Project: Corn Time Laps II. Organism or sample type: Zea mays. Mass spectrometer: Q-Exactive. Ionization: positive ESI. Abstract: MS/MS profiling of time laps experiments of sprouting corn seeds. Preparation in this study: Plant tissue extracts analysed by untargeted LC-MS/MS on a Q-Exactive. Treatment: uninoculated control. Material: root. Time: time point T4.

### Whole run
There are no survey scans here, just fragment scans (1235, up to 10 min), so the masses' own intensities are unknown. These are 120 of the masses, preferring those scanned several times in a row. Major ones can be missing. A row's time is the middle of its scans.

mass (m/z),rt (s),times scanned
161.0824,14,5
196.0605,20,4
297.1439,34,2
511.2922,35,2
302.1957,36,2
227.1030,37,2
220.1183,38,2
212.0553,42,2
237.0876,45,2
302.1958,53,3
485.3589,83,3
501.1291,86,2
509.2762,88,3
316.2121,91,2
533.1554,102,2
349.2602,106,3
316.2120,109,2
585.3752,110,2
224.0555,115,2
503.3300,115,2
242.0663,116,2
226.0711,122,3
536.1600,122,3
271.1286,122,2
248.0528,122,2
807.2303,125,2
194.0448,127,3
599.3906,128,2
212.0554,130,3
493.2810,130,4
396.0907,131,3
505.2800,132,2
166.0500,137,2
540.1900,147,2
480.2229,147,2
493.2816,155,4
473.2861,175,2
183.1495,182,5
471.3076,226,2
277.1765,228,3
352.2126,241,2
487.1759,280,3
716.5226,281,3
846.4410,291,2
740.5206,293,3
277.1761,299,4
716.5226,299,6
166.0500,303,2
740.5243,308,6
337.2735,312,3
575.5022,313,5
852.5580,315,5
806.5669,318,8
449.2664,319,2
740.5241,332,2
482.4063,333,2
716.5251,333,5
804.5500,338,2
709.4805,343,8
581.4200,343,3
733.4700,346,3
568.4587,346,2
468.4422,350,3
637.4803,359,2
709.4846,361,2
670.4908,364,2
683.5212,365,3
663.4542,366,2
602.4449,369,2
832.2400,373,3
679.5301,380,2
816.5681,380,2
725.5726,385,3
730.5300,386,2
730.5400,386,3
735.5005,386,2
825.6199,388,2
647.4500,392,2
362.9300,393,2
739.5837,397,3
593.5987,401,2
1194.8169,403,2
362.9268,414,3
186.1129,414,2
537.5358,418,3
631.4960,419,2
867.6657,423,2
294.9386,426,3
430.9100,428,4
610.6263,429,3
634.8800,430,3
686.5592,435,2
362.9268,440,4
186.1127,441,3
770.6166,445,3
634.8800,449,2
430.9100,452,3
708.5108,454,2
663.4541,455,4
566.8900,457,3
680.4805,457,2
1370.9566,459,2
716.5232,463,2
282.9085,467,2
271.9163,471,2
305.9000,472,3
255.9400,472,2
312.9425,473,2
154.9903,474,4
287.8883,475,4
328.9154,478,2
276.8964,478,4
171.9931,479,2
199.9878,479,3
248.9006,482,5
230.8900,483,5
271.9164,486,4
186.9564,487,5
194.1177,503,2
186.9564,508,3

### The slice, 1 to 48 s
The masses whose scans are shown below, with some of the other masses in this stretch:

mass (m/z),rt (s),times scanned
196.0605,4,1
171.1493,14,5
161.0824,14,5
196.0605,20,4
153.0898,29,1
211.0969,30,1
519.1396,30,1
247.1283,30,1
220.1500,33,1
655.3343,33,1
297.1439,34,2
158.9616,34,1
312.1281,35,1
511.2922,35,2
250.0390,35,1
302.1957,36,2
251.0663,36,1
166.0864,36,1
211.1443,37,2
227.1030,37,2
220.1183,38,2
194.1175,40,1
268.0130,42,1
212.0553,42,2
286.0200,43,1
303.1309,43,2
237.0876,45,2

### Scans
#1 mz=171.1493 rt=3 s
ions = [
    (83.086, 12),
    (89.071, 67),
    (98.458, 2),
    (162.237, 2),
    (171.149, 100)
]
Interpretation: Likely formula C9H18N2O ([M+H]+, ion C9H19N2O+). Confidence 0.93.
Possible structures for C9H18N2O [M+H]+ (probability): 2-amino-N-cyclohexylpropanamide, CC(N)C(=O)NC1CCCCC1, p=4%; 2-(methylamino)-N-(1-methylcyclopentyl)acetamide, CNCC(=O)NC1(C)CCCC1, p=4%; 1-Cyclohexyl-3-ethylurea, CCNC(=O)NC1CCCCC1, p=4%; something else, p=88%
Fragment ions: 171.149 C9H19N2O+ precursor; 89.071 C3H9N2O+ (C6H10 lost); 83.086 C6H11+ (C3H8N2O lost)

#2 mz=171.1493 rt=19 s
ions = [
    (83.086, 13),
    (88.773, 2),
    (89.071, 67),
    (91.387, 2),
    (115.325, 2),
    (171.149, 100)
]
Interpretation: Likely formula C9H18N2O ([M+H]+, ion C9H19N2O+). Confidence 0.93.
Possible structures for C9H18N2O [M+H]+ (probability): 2-amino-N-cyclohexylpropanamide, CC(N)C(=O)NC1CCCCC1, p=4%; 2-(methylamino)-N-(1-methylcyclopentyl)acetamide, CNCC(=O)NC1(C)CCCC1, p=4%; 1-Cyclohexyl-3-ethylurea, CCNC(=O)NC1CCCCC1, p=4%; something else, p=88%
Fragment ions: 171.149 C9H19N2O+ precursor; 89.071 C3H9N2O+ (C6H10 lost); 83.086 C6H11+ (C3H8N2O lost)

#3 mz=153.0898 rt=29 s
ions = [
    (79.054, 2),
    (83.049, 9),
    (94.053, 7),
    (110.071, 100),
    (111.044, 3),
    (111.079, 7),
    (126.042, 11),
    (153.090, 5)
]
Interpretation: Likely formula C9H12O2 ([M+H]+, ion C9H13O2+).

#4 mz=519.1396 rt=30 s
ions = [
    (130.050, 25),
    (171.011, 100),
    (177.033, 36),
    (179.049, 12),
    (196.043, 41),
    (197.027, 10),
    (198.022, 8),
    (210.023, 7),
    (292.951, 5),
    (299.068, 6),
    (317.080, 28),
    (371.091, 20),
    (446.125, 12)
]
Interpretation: Likely formula C19H26N4O11S ([M+H]+, ion C19H27N4O11S+). This scan alone may not settle the call. Confidence 0.75.
Fragment ions: 446.125 C17H24N3O9S+ (C2H3NO2 lost); 371.091 C15H19N2O7S+; 317.080 C12H17N2O6S+; 198.022 C8H8NO3S+; 197.027 C9H9O3S+; 196.043 C9H10NO2S+; 171.011 C7H7O3S+; 130.050 C5H8NO3+

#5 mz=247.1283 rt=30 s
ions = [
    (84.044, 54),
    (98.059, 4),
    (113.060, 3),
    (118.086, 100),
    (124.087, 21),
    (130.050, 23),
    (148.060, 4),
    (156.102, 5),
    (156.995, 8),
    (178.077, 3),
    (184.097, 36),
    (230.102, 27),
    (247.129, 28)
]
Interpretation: Likely gamma-glutamylvaline, CC(C)C(NC(=O)CCC(N)C(=O)O)C(=O)O (C10H18N2O5, [M+H]+). Confidence 0.71. Likely class: Carboxylic acids and derivatives.
Possible structures for C10H18N2O5 [M+H]+ (probability): gamma-glutamylvaline, CC(C)C(NC(=O)CCC(N)C(=O)O)C(=O)O, p=71%; 2-amino-5-[[(1S)-1-carboxybutyl]amino]-5-oxopentanoic acid, CCCC(NC(=O)CCC(N)C(=O)O)C(=O)O, p=8%; something else, p=21%
Fragment ions: 247.129 C10H19N2O5+ precursor; 230.102 C10H16NO5+ (NH3 lost); 184.097 C9H14NO3+ (CH5NO2 lost); 156.102 C8H14NO2+ (C2H5NO3 lost); 130.050 C5H8NO3+; 118.086 C5H12NO2+; 84.044 C4H6NO+

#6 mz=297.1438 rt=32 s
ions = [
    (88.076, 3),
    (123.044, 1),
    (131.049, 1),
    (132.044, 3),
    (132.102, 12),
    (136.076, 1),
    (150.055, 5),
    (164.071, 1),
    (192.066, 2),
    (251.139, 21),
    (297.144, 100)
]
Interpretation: Precursor loses CH2O2 to 251.139. Ranked ion formulas (unconfirmed): C14H21N2O5+, score 0.89. The first would be C14H20N2O5 as [M+H]+. If C14H21N2O5+: fragment formulas: 251.139 C13H19N2O3+, 192.066 C10H10NO3+, 150.055 C8H8NO2+, 136.076 C8H10NO+, 132.102 C6H14NO2+, 132.044 C8H6NO+, 123.044 C7H7O2+, 88.076 C4H10NO+.

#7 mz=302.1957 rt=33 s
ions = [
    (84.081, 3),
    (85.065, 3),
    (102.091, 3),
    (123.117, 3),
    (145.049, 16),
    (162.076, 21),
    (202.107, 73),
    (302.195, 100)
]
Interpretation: Likely CC1(C)CC(O)CC(C)(C)N1CCOC(=O)CCC(=O)O (C15H27NO5, [M+H]+). Confidence 0.73.
Possible structures for C15H27NO5 [M+H]+ (probability): CC1(C)CC(O)CC(C)(C)N1CCOC(=O)CCC(=O)O, p=73%; something else, p=27%
Fragment ions: 302.195 C15H28NO5+ precursor; 202.107 C9H16NO4+; 162.076 C6H12NO4+; 145.049 C6H9O4+; 123.117 C9H15+; 102.091 C5H12NO+; 85.065 C5H9O+; 84.081 C5H10N+ tetrahydropyridinium (piperidine type)

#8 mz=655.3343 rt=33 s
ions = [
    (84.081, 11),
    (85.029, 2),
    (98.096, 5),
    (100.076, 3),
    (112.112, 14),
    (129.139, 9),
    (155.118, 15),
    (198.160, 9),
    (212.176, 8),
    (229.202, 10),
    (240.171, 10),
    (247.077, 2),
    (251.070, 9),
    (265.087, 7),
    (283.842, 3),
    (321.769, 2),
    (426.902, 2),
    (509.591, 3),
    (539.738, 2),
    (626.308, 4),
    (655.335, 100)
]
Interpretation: Likely formula C34H46N4O9 ([M+H]+, ion C34H47N4O9+). This scan alone may not settle the call. Confidence 0.88.
Fragment ions: 655.335 C34H47N4O9+ precursor; 626.308 C33H44N3O9+ (CH3N lost); 265.087 C17H13O3+; 251.070 C16H11O3+; 240.171 C12H22N3O2+; 229.202 C11H25N4O+; 212.176 C11H22N3O+; 198.160 C10H20N3O+; 155.118 C8H15N2O+; 129.139 C7H17N2+; 112.112 C7H14N+; 100.076 C5H10NO+; 98.096 C6H12N+; 85.029 C4H5O2+; 84.081 C5H10N+

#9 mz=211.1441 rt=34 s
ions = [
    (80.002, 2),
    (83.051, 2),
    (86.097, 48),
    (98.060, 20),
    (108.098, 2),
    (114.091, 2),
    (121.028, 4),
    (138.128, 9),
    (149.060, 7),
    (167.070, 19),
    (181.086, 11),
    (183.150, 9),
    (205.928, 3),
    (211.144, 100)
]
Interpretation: [M+H]+ of C11H18N2O2; a weak lead is Cyclo(proline-leucine), CC(C)CC1NC(=O)C2CCCN2C1=O or something close to it. Confidence 0.54. Likely class: Carboxylic acids and derivatives.
Fragment ions: 211.144 C11H19N2O2+ precursor; 183.150 C10H19N2O+ (CO lost); 138.128 C9H16N+ (C2H3NO2 lost); 114.091 C6H12NO+ (C5H7NO lost); 98.060 C5H8NO+; 86.097 C5H12N+

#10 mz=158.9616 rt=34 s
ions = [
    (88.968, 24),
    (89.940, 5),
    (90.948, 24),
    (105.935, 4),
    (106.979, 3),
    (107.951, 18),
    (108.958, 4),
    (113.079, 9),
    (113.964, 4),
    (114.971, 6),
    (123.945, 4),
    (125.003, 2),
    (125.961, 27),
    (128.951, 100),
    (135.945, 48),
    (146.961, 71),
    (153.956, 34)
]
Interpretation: Reads as salt cluster ion. Confidence 0.80.

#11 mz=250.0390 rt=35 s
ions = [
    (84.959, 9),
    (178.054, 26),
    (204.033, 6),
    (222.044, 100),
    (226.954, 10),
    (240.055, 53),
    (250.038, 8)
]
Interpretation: Reads as metal adduct ion. Confidence 0.71.

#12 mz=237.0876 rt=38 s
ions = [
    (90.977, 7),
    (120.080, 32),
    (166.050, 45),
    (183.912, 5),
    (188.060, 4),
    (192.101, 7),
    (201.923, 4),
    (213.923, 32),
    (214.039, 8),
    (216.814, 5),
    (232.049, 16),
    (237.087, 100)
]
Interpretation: Ion formula C11H13N2O4+; adduct and structure open. This scan alone may not settle the call.

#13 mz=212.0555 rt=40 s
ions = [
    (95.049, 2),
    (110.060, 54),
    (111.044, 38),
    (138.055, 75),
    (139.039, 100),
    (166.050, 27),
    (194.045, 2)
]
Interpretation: Likely DIMBOA, COc1ccc2c(c1)OC(O)C(=O)N2O (C9H9NO5, [M+H]+). Confidence 0.74.
Possible structures for C9H9NO5 [M+H]+ (probability): DIMBOA, COc1ccc2c(c1)OC(O)C(=O)N2O, p=74%; 2,5-dihydroxy-7-methoxy-4H-1,4-benzoxazin-3-one, COc1cc(O)c2c(c1)OC(O)C(=O)N2, p=3%; something else, p=23%
Fragment ions: 166.050 C8H8NO3+ (CH2O2 lost); 139.039 C7H7O3+ (C2H3NO2 lost); 138.055 C7H8NO2+ (C2H2O3 lost); 111.044 C6H7O2+; 110.060 C6H8NO+

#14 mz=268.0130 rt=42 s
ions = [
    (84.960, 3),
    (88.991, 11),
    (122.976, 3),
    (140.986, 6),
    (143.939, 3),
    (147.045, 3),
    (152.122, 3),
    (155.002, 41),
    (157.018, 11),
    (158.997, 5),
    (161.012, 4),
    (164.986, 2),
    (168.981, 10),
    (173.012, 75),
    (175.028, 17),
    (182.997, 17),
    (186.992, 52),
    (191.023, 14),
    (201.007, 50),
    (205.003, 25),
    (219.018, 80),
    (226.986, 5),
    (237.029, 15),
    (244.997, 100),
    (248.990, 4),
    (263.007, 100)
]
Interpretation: Reads as metal adduct ion. Confidence 0.83.

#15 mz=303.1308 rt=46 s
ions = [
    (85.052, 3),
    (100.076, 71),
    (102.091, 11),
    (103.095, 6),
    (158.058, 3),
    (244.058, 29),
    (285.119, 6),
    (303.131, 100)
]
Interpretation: Best ion formula, uncertain: C14H20N2NaO4+. This scan alone may not settle the call. Confidence 0.64.
Fragment ions: 303.131 C14H20N2NaO4+ precursor; 244.058 C11H11NNaO4+ (C3H9N lost); 158.058 C8H9NNaO+; 102.091 C5H12NO+; 100.076 C5H10NO+

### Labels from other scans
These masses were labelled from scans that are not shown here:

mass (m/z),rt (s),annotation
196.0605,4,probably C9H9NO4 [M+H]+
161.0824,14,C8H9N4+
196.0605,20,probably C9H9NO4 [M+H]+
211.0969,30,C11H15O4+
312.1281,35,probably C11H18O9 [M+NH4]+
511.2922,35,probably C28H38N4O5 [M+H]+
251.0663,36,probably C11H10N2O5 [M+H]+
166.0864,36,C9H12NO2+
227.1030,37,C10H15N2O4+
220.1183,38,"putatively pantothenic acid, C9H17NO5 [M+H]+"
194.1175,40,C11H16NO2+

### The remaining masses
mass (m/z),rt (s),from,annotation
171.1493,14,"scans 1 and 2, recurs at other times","probably C9H18N2O [M+H]+ (perhaps background, or a peak's tail)"
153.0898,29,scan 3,probably C9H12O2 [M+H]+
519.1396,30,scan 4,probably C19H26N4O11S [M+H]+
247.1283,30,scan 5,"likely gamma-glutamylvaline, C10H18N2O5 [M+H]+"
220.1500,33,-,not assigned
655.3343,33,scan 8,probably C34H46N4O9 [M+H]+
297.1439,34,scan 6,not assigned
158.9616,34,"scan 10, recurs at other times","probably a salt cluster ion (perhaps background, or a peak's tail)"
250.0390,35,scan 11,probably a metal adduct ion
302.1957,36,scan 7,"likely CC1(C)CC(O)CC(C)(C)N1CCOC(=O)CCC(=O)O, C15H27NO5 [M+H]+, usually a lab contaminant"
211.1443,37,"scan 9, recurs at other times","tentatively Cyclo(proline-leucine) or an isomer, C11H18N2O2 [M+H]+ (perhaps background, or a peak's tail)"
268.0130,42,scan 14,probably a metal adduct ion
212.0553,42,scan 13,"likely DIMBOA, C9H9NO5 [M+H]+"
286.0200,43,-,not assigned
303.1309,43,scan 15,tentatively C14H20N2NaO4+
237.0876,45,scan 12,probably C11H13N2O4+